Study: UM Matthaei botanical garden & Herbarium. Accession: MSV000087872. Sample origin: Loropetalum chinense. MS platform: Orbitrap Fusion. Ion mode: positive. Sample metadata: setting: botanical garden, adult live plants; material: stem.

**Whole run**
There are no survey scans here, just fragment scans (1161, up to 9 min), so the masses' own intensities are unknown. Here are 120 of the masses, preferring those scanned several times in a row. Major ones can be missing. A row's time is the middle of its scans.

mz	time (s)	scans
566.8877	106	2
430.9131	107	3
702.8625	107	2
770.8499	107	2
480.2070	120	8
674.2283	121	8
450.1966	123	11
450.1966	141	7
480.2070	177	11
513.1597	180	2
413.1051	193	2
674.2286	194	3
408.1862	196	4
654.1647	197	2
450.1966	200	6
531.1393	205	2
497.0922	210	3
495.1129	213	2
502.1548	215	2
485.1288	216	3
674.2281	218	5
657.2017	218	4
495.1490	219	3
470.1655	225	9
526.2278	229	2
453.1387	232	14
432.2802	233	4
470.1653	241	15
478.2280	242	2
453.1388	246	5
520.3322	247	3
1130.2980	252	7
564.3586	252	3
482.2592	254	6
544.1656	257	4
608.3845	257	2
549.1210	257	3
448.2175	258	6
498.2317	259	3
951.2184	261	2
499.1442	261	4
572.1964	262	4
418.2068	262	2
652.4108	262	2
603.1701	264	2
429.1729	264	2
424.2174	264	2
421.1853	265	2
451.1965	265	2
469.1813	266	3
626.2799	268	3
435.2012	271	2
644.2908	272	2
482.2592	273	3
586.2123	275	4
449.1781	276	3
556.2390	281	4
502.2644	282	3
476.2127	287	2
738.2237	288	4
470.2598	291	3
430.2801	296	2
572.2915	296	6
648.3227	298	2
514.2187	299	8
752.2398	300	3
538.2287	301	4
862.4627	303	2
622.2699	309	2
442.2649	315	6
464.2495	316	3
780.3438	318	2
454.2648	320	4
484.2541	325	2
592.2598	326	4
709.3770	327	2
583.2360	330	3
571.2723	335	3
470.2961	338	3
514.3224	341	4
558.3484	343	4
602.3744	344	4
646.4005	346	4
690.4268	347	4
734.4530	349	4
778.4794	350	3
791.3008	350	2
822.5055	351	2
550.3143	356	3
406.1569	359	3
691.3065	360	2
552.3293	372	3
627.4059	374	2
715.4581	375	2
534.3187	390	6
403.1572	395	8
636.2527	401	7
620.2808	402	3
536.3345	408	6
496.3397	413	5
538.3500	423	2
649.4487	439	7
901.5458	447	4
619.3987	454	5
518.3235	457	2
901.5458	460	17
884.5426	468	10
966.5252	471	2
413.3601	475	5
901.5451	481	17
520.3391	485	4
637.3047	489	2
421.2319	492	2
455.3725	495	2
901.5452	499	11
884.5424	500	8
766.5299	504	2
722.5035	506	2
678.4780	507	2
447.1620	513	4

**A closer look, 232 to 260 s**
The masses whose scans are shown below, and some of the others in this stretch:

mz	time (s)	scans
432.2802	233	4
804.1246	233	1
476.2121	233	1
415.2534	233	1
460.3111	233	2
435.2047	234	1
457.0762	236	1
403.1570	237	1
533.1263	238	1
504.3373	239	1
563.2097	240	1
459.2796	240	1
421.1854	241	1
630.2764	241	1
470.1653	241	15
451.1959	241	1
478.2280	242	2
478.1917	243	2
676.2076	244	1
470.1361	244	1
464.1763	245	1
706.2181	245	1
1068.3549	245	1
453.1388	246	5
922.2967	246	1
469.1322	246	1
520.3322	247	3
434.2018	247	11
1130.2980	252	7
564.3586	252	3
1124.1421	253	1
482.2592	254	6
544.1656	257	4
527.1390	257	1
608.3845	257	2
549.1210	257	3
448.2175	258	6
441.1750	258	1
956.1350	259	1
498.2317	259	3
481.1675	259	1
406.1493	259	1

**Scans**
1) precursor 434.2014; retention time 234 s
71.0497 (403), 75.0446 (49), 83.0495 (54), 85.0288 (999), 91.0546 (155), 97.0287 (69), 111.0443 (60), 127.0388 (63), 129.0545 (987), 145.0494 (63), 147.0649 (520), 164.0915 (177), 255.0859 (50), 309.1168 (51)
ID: C19H32NO10+; most likely C19H28O10 as [M+NH4]+. No structure assigned. (p = 1.00).
Peaks:
71.0497: C4H7O+
75.0446: C3H7O2+
83.0495: C5H7O+
85.0288: C4H5O2+
91.0546: C7H7+
97.0287: C5H5O2+
111.0443: C6H7O2+
127.0388: C6H7O3+
129.0545: C6H9O3+
145.0494: C6H9O4+
147.0649: C6H11O4+
164.0915: C6H14NO4+
255.0859: C12H15O6+ loss of C7H17NO4
Possible structures for C19H28O10 [M+NH4]+ (probability):
hydrangeifolin I, CC1OC(OCC2OC(OCc3ccccc3)C(O)C(O)C2O)C(O)C(O)C1O: 0.15
CC1OC(OC2C(OCc3ccccc3)OC(CO)C(O)C2O)C(O)C(O)C1O: 0.12
other: 0.73

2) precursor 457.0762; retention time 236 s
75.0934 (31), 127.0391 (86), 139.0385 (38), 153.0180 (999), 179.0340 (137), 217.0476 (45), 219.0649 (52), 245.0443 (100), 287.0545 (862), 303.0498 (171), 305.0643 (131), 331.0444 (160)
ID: C22H17O11+; most likely C22H16O11 as [M+H]+. No structure assigned. (p = 0.92).
Peaks:
127.0391: C6H7O3+
153.0180: C7H5O4+
179.0340: C9H7O4+
219.0649: C12H11O4+
245.0443: C13H9O5+
287.0545: C15H11O6+ loss of C7H6O5
303.0498: C15H11O7+ loss of C7H6O4
331.0444: C16H11O8+ loss of C6H6O3

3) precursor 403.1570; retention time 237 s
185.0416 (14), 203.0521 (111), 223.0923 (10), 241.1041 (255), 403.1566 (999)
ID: C16H28NaO10+; most likely C16H28O10 as [M+Na]+. No structure assigned. (p = 0.71).
Peaks:
185.0416: C6H10NaO5+
203.0521: C6H12NaO6+
241.1041: C10H18NaO5+ loss of C6H10O5
403.1566: precursor

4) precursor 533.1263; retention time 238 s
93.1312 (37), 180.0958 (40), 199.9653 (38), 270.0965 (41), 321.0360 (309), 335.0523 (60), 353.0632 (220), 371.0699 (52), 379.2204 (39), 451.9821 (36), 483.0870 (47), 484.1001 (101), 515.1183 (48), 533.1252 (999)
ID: Best ion formula, uncertain: C23H26NaO13+. (p = 0.89).
Peaks:
321.0360: C16H10NaO6+
335.0523: C17H12NaO6+ loss of C6H14O7
353.0632: C17H14NaO7+ loss of C6H12O6
533.1252: precursor

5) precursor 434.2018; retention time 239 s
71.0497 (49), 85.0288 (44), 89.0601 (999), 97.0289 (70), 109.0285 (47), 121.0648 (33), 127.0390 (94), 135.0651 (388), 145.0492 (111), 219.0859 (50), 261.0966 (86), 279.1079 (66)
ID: C19H32NO10+; most likely C19H28O10 as [M+NH4]+. No structure assigned. (p = 0.99). Likely class: Organooxygen compounds.
Peaks:
71.0497: C4H7O+
85.0288: C4H5O2+
89.0601: C4H9O2+
97.0289: C5H5O2+
109.0285: C6H5O2+
127.0390: C6H7O3+
135.0651: C5H11O4+
145.0492: C6H9O4+
219.0859: C9H15O6+
261.0966: C11H17O7+ loss of C8H15NO3
279.1079: C11H19O8+ loss of C8H13NO2
Possible structures for C19H28O10 [M+NH4]+ (probability):
CC(O)C(C)(O)C(=O)OCC1OC(OCCc2ccc(O)cc2)C(O)C(O)C1O (in silico): 0.12
other: 0.88

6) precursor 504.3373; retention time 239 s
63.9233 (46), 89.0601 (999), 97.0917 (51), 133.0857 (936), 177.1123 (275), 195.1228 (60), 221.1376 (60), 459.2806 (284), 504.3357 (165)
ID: [M+NH4]+ of C22H46O11; best candidate, uncertain: CCOCCOCCOCCOCCOCCOCCOCCOCCOCCOCCO. (p = 0.63).
Peaks:
89.0601: C4H9O2+
133.0857: C6H13O3+
177.1123: C8H17O4+
195.1228: C8H19O5+
221.1376: C10H21O5+
459.2806: C20H43O11+ loss of C2H7N
504.3357: precursor
Possible structures for C22H46O11 [M+NH4]+ (probability):
CCOCCOCCOCCOCCOCCOCCOCCOCCOCCOCCO: 0.63
OCCOCCOCCOCCOCCCCOCCOCCOCCOCCOCCO: 0.03
other: 0.34

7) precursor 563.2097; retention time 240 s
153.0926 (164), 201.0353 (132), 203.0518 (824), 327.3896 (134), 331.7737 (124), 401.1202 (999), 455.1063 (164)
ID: Best ion formula, uncertain: C26H36NaO12+. (p = 0.84).
Peaks:
203.0518: C6H12NaO6+
401.1202: C19H22NaO8+ loss of C7H14O4

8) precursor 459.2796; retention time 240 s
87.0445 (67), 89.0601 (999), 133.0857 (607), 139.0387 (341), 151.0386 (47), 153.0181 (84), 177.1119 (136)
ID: Ion formula C20H43O11+; adduct and structure open. (p = 0.99). Likely class: Organooxygen compounds.
Peaks:
87.0445: C4H7O2+
89.0601: C4H9O2+
133.0857: C6H13O3+
139.0387: C7H7O3+
151.0386: C8H7O3+
153.0181: C7H5O4+
177.1119: C8H17O4+

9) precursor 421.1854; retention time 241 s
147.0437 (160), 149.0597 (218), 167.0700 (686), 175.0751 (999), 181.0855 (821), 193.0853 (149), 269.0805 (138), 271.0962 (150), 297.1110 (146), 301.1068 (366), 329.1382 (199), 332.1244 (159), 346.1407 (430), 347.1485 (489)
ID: C22H29O8+; most likely C22H28O8 as [M+H]+. No structure assigned. (p = 0.84).
Peaks:
147.0437: C9H7O2+
149.0597: C9H9O2+
167.0700: C9H11O3+
175.0751: C11H11O2+
181.0855: C10H13O3+
193.0853: C11H13O3+
271.0962: C16H15O4+ loss of C6H14O4
301.1068: C17H17O5+ loss of C5H12O3
329.1382: C19H21O5+ loss of C3H8O3
346.1407: C19H22O6+•
347.1485: C19H23O6+ loss of C3H6O2

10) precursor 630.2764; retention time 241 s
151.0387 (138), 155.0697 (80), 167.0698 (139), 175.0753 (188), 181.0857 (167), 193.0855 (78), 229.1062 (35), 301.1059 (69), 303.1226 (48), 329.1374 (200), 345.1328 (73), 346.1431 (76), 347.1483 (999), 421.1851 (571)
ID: C29H44NO14+; most likely C29H40O14 as [M+NH4]+. No structure assigned. A better scan would help confirm this. (p = 0.81).
Peaks:
151.0387: C8H7O3+
155.0697: C8H11O3+
167.0698: C9H11O3+
175.0753: C11H11O2+
181.0857: C10H13O3+
193.0855: C11H13O3+
303.1226: C17H19O5+
329.1374: C19H21O5+
345.1328: C19H21O6+
346.1431: C22H20NO3+
347.1483: C19H23O6+
421.1851: C22H29O8+

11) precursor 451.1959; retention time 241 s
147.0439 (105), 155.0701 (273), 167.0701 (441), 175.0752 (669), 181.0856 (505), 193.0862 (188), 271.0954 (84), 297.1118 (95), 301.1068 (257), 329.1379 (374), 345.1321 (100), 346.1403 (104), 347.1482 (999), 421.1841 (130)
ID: C23H31O9+; most likely C23H30O9 as [M+H]+. No structure assigned. (p = 0.90).
Peaks:
147.0439: C9H7O2+
155.0701: C8H11O3+
167.0701: C9H11O3+
175.0752: C11H11O2+
181.0856: C10H13O3+
193.0862: C11H13O3+
301.1068: C17H17O5+ loss of C6H14O4
329.1379: C19H21O5+ loss of C4H10O4
346.1403: C19H22O6+•
347.1482: C19H23O6+ loss of C4H8O3

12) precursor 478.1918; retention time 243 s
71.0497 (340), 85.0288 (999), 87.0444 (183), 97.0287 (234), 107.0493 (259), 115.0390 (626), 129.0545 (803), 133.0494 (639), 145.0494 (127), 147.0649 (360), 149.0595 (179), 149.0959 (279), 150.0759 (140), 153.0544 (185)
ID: C20H32NO12+; most likely C20H28O12 as [M+NH4]+. No structure assigned. A better scan would help confirm this. (p = 0.91).
Peaks:
71.0497: C4H7O+
85.0288: C4H5O2+
87.0444: C4H7O2+
97.0287: C5H5O2+
107.0493: C7H7O+
115.0390: C5H7O3+
129.0545: C6H9O3+
133.0494: C5H9O4+
145.0494: C6H9O4+
147.0649: C6H11O4+
149.0595: C9H9O2+
149.0959: C10H13O+
150.0759: C5H12NO4+
153.0544: C8H9O3+
Possible structures for C20H28O12 [M+NH4]+ (probability):
COc1cc(CCCO)cc(OC)c1OC1OC(COC(=O)CC(=O)O)C(O)C(O)C1O (in silico): 0.12
other: 0.88

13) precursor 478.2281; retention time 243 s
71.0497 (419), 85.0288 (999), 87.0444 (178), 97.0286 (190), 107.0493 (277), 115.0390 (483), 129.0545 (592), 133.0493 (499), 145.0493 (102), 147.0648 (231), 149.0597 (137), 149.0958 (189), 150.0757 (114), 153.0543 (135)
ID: Likely CC(CCc1ccc(O)cc1)OC1OC(COC2OCC(O)(CO)C2O)C(O)C(O)C1O or a close isomer (C21H32O11, [M+NH4]+). (p = 0.77).
Peaks:
71.0497: C4H7O+
85.0288: C4H5O2+
87.0444: C4H7O2+
97.0286: C5H5O2+
107.0493: C7H7O+
115.0390: C5H7O3+
129.0545: C6H9O3+
133.0493: C5H9O4+
145.0493: C6H9O4+
147.0648: C6H11O4+
149.0597: C9H9O2+
149.0958: C10H13O+
150.0757: C5H12NO4+
153.0543: C8H9O3+
Possible structures for C21H32O11 [M+NH4]+ (probability):
CC(CCc1ccc(O)cc1)OC1OC(COC2OCC(O)(CO)C2O)C(O)C(O)C1O: 0.13
other: 0.87

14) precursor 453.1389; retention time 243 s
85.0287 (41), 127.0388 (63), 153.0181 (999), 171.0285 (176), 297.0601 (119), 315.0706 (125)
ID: C21H25O11+; most likely C21H24O11 as [M+H]+. No structure assigned. (p = 1.00).
Peaks:
85.0287: C4H5O2+
127.0388: C6H7O3+
153.0181: C7H5O4+
171.0285: C7H7O5+
297.0601: C13H13O8+ loss of C8H12O3
315.0706: C13H15O9+ loss of C8H10O2
Possible structures for C21H24O11 [M+H]+ (probability):
O=C(OCC1OC(Oc2ccc(CCO)cc2)C(O)C(O)C1O)c1cc(O)c(O)c(O)c1: 0.10
6'-O-Galloylsalidroside, O=C(OCC1OC(OCCc2ccc(O)cc2)C(O)C(O)C1O)c1cc(O)c(O)c(O)c1: 0.08
other: 0.82

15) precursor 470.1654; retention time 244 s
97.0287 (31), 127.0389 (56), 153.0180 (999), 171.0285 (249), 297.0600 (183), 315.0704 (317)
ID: Elutes with scan 14, and the two masses fit one molecule, C21H24O11, as [M+H]+ there and [M+NH4]+ here. [M+NH4]+ of C21H24O11; a weak lead is O=C(OCC1OC(Oc2ccc(CCO)cc2)C(O)C(O)C1O)c1cc(O)c(O)c(O)c1 or something close to it. (p = 0.52).
Peaks:
127.0389: C6H7O3+
153.0180: C7H5O4+
171.0285: C7H7O5+
297.0600: C13H13O8+ loss of C8H15NO3
315.0704: C13H15O9+ loss of C8H13NO2
Possible structures for C21H24O11 [M+NH4]+ (probability):
6'-O-Galloylsalidroside, O=C(OCC1OC(OCCc2ccc(O)cc2)C(O)C(O)C1O)c1cc(O)c(O)c(O)c1: 0.10
O=C(OCC1OC(Oc2ccc(CCO)cc2)C(O)C(O)C1O)c1cc(O)c(O)c(O)c1: 0.10
other: 0.80

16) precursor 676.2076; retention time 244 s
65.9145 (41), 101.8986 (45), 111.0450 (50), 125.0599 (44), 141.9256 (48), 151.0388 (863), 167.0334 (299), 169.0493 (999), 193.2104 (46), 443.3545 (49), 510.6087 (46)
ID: C28H38NO18+; most likely C28H34O18 as [M+NH4]+. No structure assigned. (p = 0.95).
Peaks:
111.0450: C6H7O2+
125.0599: C7H9O2+
151.0388: C8H7O3+
167.0334: C8H7O4+
169.0493: C8H9O4+

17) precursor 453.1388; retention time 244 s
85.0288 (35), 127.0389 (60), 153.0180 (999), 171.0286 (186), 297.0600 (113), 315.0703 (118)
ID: Elutes with scan 15, and together they fit one molecule, C21H24O11, as [M+NH4]+ there and [M+H]+ here. That would make the ion C21H25O11+.
Peaks:
127.0389: C6H7O3+
153.0180: C7H5O4+
171.0286: C7H7O5+
297.0600: C13H13O8+ loss of C8H12O3
315.0703: C13H15O9+ loss of C8H10O2
Possible structures for C21H24O11 [M+H]+ (probability):
O=C(OCC1OC(Oc2ccc(CCO)cc2)C(O)C(O)C1O)c1cc(O)c(O)c(O)c1: 0.10
6'-O-Galloylsalidroside, O=C(OCC1OC(OCCc2ccc(O)cc2)C(O)C(O)C1O)c1cc(O)c(O)c(O)c1: 0.08
other: 0.82

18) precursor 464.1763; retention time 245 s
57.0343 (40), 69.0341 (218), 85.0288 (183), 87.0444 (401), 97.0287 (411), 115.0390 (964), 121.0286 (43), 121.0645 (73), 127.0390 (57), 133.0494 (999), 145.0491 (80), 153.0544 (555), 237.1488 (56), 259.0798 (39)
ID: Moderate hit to Gaultherin, O(C)C(=O)c1ccccc1OC1OC(COC2OCC(O)C(O)C2O)C(O)C(O)C1O; C19H26O12 as [M+NH4]+. The formula is firmer than the structure.
Peaks:
57.0343: C3H5O+
69.0341: C4H5O+
85.0288: C4H5O2+
87.0444: C4H7O2+
97.0287: C5H5O2+
115.0390: C5H7O3+
121.0286: C7H5O2+
127.0390: C6H7O3+
133.0494: C5H9O4+
145.0491: C6H9O4+
153.0544: C8H9O3+

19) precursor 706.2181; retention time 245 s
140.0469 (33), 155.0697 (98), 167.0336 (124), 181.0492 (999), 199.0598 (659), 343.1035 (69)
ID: C29H40NO19+; most likely C29H36O19 as [M+NH4]+. No structure assigned. (p = 0.97). Likely class: Tannins.
Peaks:
155.0697: C8H11O3+
167.0336: C8H7O4+
181.0492: C9H9O4+
199.0598: C9H11O5+
343.1035: C15H19O9+

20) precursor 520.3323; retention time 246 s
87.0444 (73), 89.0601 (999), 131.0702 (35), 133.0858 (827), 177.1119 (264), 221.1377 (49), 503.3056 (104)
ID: Putatively undecaethylene glycol (C22H46O12, [M+NH4]+): OCCOCCOCCOCCOCCOCCOCCOCCOCCOCCOCCO.
Peaks:
87.0444: C4H7O2+
89.0601: C4H9O2+
131.0702: C6H11O3+
133.0858: C6H13O3+
177.1119: C8H17O4+
221.1377: C10H21O5+
503.3056: C22H47O12+ loss of NH3

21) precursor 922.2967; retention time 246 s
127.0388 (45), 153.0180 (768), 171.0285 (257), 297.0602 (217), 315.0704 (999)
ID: Appears at about the same time as scan 15, and the two masses fit one molecule, C21H24O11, as [M+NH4]+ there and [2M+NH4]+ here. So this ion is probably C42H52NO22+.
Peaks:
127.0388: C6H7O3+
153.0180: C7H5O4+
171.0285: C7H7O5+
297.0602: C13H13O8+
315.0704: C13H15O9+

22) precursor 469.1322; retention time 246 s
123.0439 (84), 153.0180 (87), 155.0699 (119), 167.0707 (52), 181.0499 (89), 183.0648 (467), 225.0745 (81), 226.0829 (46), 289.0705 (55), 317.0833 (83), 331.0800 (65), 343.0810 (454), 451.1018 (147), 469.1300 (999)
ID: Elutes with scan 18, and together they fit one molecule, C19H26O12, as [M+NH4]+ there and [M+Na]+ here. [M+Na]+ of C19H26O12; a weak lead is Gaultherin, COC(=O)c1ccccc1OC1OC(COC2OCC(O)C(O)C2O)C(O)C(O)C1O or something close to it. A better scan would help confirm this. (p = 0.66).
Peaks:
123.0439: C7H7O2+
153.0180: C7H5O4+
155.0699: C8H11O3+
167.0707: C9H11O3+
181.0499: C9H9O4+
183.0648: C9H11O4+
331.0800: C15H16NaO7+ loss of C4H10O5
343.0810: C18H15O7+
469.1300: precursor

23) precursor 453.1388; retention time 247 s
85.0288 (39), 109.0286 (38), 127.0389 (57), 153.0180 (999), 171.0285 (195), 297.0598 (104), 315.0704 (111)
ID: Appears at about the same time as scan 15, and together they fit one molecule, C21H24O11, as [M+NH4]+ there and [M+H]+ here. The ion is then C21H25O11+.
Peaks:
127.0389: C6H7O3+
153.0180: C7H5O4+
171.0285: C7H7O5+
297.0598: C13H13O8+ loss of C8H12O3
315.0704: C13H15O9+ loss of C8H10O2
Possible structures for C21H24O11 [M+H]+ (probability):
O=C(OCC1OC(Oc2ccc(CCO)cc2)C(O)C(O)C1O)c1cc(O)c(O)c(O)c1: 0.10
6'-O-Galloylsalidroside, O=C(OCC1OC(OCCc2ccc(O)cc2)C(O)C(O)C1O)c1cc(O)c(O)c(O)c1: 0.08
other: 0.82

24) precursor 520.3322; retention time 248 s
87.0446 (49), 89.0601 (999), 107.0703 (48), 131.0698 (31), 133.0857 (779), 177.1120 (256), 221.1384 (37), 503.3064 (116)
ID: Neutral formula C22H46O12 ([M+NH4]+); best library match undecaethylene glycol, SMILES OCCOCCOCCOCCOCCOCCOCCOCCOCCOCCOCCO.
Peaks:
87.0446: C4H7O2+
89.0601: C4H9O2+
131.0698: C6H11O3+
133.0857: C6H13O3+
177.1120: C8H17O4+
221.1384: C10H21O5+
503.3064: C22H47O12+ loss of NH3

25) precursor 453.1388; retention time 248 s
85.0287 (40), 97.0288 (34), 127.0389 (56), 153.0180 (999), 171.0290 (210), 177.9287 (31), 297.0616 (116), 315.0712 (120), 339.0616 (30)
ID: Appears at about the same time as scan 15, and together they fit one molecule, C21H24O11, as [M+NH4]+ there and [M+H]+ here. So this ion is probably C21H25O11+.
Peaks:
85.0287: C4H5O2+
127.0389: C6H7O3+
153.0180: C7H5O4+
171.0290: C7H7O5+
315.0712: C13H15O9+ loss of C8H10O2
Possible structures for C21H24O11 [M+H]+ (probability):
O=C(OCC1OC(Oc2ccc(CCO)cc2)C(O)C(O)C1O)c1cc(O)c(O)c(O)c1: 0.10
6'-O-Galloylsalidroside, O=C(OCC1OC(OCCc2ccc(O)cc2)C(O)C(O)C1O)c1cc(O)c(O)c(O)c1: 0.08
other: 0.82

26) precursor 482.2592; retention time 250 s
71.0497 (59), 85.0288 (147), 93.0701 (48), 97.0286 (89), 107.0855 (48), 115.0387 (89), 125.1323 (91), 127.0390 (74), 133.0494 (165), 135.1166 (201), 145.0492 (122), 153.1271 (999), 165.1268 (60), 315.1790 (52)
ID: C21H40NO11+; most likely C21H36O11 as [M+NH4]+. No structure assigned. (p = 0.98).
Peaks:
71.0497: C4H7O+
85.0288: C4H5O2+
93.0701: C7H9+
97.0286: C5H5O2+
107.0855: C8H11+
115.0387: C5H7O3+
125.1323: C9H17+
127.0390: C6H7O3+
133.0494: C5H9O4+
135.1166: C10H15+
145.0492: C6H9O4+
153.1271: C10H17O+
165.1268: C11H17O+

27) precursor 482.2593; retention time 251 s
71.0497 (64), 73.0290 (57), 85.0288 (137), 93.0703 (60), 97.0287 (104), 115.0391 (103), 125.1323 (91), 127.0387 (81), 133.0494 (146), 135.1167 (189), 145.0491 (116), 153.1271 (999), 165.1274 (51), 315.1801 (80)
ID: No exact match. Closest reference: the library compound, CC(O)C=CC1C(C)CC(OC2OC(COC3OCC(O)(CO)C3O)C(O)C(O)C2O)CC1(C)C ([M+NH4]+ 524.3065), shifted by -42.0470 (-C3H6). (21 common, 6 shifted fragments) So [M+NH4]+ of C21H36O11. The formula is firmer than the structure.
Peaks:
85.0288: C4H5O2+
93.0703: C7H9+
97.0287: C5H5O2+
115.0391: C5H7O3+
127.0387: C6H7O3+
133.0494: C5H9O4+
135.1167: C10H15+
145.0491: C6H9O4+
153.1271: C10H17O+
315.1801: C16H27O6+ loss of C5H13NO5

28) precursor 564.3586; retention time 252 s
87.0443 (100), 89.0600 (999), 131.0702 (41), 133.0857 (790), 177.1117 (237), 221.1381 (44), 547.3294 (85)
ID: Neutral formula C24H50O13 ([M+NH4]+); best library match dodecaethylene glycol, SMILES OCCOCCOCCOCCOCCOCCOCCOCCOCCOCCOCCOCCO.
Peaks:
87.0443: C4H7O2+
89.0600: C4H9O2+
131.0702: C6H11O3+
133.0857: C6H13O3+
177.1117: C8H17O4+
221.1381: C10H21O5+

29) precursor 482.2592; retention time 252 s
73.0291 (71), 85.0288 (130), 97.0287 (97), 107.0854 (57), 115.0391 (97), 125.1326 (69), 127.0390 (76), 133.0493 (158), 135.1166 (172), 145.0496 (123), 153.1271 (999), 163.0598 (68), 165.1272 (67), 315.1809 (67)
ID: C21H40NO11+; most likely C21H36O11 as [M+NH4]+. No structure assigned. (p = 0.97).
Peaks:
73.0291: C3H5O2+
85.0288: C4H5O2+
97.0287: C5H5O2+
107.0854: C8H11+
115.0391: C5H7O3+
125.1326: C9H17+
127.0390: C6H7O3+
133.0493: C5H9O4+
135.1166: C10H15+
145.0496: C6H9O4+
153.1271: C10H17O+
163.0598: C6H11O5+
165.1272: C11H17O+
315.1809: C16H27O6+ loss of C5H13NO5

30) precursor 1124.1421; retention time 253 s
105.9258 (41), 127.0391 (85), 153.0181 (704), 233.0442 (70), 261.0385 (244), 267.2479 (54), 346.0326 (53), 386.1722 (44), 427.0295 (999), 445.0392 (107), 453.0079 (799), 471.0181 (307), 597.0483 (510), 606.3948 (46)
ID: Ion formula C48H38NO31+; adduct and structure open. (p = 0.99). Likely class: Tannins.
Peaks:
127.0391: C6H7O3+
153.0181: C7H5O4+
233.0442: C12H9O5+
261.0385: C13H9O6+
427.0295: C20H11O11+
445.0392: C20H13O12+
471.0181: C21H11O13+

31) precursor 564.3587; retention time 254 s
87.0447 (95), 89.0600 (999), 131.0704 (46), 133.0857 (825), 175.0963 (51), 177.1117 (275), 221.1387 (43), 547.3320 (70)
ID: C24H50O13, seen as [M+NH4]+. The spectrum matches dodecaethylene glycol, OCCOCCOCCOCCOCCOCCOCCOCCOCCOCCOCCOCCO (MSI level 2).
Peaks:
87.0447: C4H7O2+
89.0600: C4H9O2+
131.0704: C6H11O3+
133.0857: C6H13O3+
175.0963: C8H15O4+
177.1117: C8H17O4+
221.1387: C10H21O5+
547.3320: C24H51O13+ loss of NH3

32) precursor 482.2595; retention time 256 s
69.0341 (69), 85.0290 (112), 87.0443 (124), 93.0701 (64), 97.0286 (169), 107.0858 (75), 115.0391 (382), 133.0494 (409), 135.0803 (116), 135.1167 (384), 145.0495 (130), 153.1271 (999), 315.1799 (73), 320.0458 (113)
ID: C21H40NO11+; most likely C21H36O11 as [M+NH4]+. No structure assigned. (p = 0.95).
Peaks:
69.0341: C4H5O+
85.0290: C4H5O2+
87.0443: C4H7O2+
93.0701: C7H9+
97.0286: C5H5O2+
107.0858: C8H11+
115.0391: C5H7O3+
133.0494: C5H9O4+
135.0803: C9H11O+
135.1167: C10H15+
145.0495: C6H9O4+
153.1271: C10H17O+
315.1799: C16H27O6+ loss of C5H13NO5
Possible structures for C21H36O11 [M+NH4]+ (probability):
C=CC1(C)CCC(C(C)(C)OC2OC(COC3OCC(O)(CO)C3O)C(O)C(O)C2O)O1: 0.13
CC1(C)C2CCC(O)(COC3OC(COC4OCC(O)(CO)C4O)C(O)C(O)C3O)C1C2: 0.04
CC1(C)OC2(C)CCC1CC2OC1OC(COC2OCC(O)(CO)C2O)C(O)C(O)C1O: 0.04
Linalool oxide D 3-[apiosyl-(1->6)-glucoside], C=CC1(C)CCC(OC2OC(COC3OCC(O)(CO)C3O)C(O)C(O)C2O)C(C)(C)O1: 0.04
other: 0.75

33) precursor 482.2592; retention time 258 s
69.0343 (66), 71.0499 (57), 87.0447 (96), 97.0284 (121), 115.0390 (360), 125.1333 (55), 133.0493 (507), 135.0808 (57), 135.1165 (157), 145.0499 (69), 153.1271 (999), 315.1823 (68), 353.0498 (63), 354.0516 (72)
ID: C21H40NO11+; most likely C21H36O11 as [M+NH4]+. No structure assigned. (p = 0.98).
Peaks:
69.0343: C4H5O+
71.0499: C4H7O+
87.0447: C4H7O2+
97.0284: C5H5O2+
115.0390: C5H7O3+
125.1333: C9H17+
133.0493: C5H9O4+
135.0808: C9H11O+
135.1165: C10H15+
145.0499: C6H9O4+
153.1271: C10H17O+

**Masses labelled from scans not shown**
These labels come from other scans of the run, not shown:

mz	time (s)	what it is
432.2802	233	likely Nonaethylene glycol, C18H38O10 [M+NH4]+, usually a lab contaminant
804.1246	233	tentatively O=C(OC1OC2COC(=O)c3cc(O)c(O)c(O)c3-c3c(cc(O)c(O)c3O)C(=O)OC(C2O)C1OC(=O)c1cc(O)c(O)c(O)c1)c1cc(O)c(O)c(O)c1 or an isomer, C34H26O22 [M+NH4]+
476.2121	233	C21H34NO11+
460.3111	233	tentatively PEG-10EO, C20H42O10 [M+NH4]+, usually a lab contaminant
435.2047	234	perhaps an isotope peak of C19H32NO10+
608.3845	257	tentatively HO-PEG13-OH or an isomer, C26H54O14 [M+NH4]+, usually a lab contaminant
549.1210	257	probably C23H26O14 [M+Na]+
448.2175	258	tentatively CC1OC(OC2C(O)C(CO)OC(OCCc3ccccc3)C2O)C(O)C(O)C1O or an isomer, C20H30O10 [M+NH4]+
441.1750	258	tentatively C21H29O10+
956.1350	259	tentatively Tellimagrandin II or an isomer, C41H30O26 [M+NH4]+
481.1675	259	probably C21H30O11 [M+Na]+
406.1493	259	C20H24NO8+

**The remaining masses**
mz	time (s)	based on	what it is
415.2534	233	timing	probably [M+H]+ of the molecule that gives 432.2802 (likely Nonaethylene glycol), usually a lab contaminant
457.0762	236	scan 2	probably C22H16O11 [M+H]+
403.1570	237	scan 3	probably C16H28O10 [M+Na]+
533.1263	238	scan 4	tentatively C23H26NaO13+
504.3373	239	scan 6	tentatively CCOCCOCCOCCOCCOCCOCCOCCOCCOCCOCCO, C22H46O11 [M+NH4]+, usually a lab contaminant
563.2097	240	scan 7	tentatively C26H36NaO12+
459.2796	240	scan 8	C20H43O11+
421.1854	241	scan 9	probably C22H28O8 [M+H]+
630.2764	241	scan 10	probably C29H40O14 [M+NH4]+
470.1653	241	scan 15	tentatively O=C(OCC1OC(Oc2ccc(CCO)cc2)C(O)C(O)C1O)c1cc(O)c(O)c(O)c1 or an isomer, C21H24O11 [M+NH4]+
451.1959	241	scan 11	probably C23H30O9 [M+H]+
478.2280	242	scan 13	likely CC(CCc1ccc(O)cc1)OC1OC(COC2OCC(O)(CO)C2O)C(O)C(O)C1O or an isomer, C21H32O11 [M+NH4]+
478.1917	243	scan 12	probably C20H28O12 [M+NH4]+
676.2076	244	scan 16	probably C28H34O18 [M+NH4]+
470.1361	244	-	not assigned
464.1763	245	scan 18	tentatively Gaultherin or an isomer, C19H26O12 [M+NH4]+
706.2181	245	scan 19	probably C29H36O19 [M+NH4]+
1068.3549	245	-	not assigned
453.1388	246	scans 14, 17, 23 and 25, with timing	probably [M+H]+ of the molecule that gives 470.1653 (C21H24O11)
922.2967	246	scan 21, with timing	probably [2M+NH4]+ of the molecule that gives 470.1653 (C21H24O11)
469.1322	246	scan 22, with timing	probably [M+Na]+ of the molecule that gives 464.1763 (tentatively Gaultherin or an isomer)
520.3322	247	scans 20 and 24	putatively undecaethylene glycol, C22H46O12 [M+NH4]+, usually a lab contaminant
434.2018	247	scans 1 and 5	probably C19H28O10 [M+NH4]+
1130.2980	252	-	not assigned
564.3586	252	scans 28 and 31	putatively dodecaethylene glycol, C24H50O13 [M+NH4]+, usually a lab contaminant
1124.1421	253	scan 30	C48H38NO31+
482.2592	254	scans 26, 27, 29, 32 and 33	probably C21H36O11 [M+NH4]+
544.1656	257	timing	probably [M+NH4]+ of the molecule that gives 549.1210 (C23H26O14)
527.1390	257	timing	probably [M+H]+ of the molecule that gives 549.1210 (C23H26O14)
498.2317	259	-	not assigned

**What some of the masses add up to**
- At 233 s, 2 masses probably come from one molecule, likely Nonaethylene glycol (C18H38O10), usually a lab contaminant: 432.2802 [M+NH4]+ and 415.2534 [M+H]+.
- At 241 s, 3 masses probably come from one molecule, tentatively O=C(OCC1OC(Oc2ccc(CCO)cc2)C(O)C(O)C1O)c1cc(O)c(O)c(O)c1 or an isomer (C21H24O11): 470.1653 [M+NH4]+, 453.1388 [M+H]+ and 922.2967 [2M+NH4]+.
- At 245 s, 2 masses probably come from one molecule, tentatively Gaultherin or an isomer (C19H26O12): 464.1763 [M+NH4]+ and 469.1322 [M+Na]+.
- At 257 s, 3 masses probably come from one molecule, C23H26O14: 549.1210 [M+Na]+, 527.1390 [M+H]+ and 544.1656 [M+NH4]+.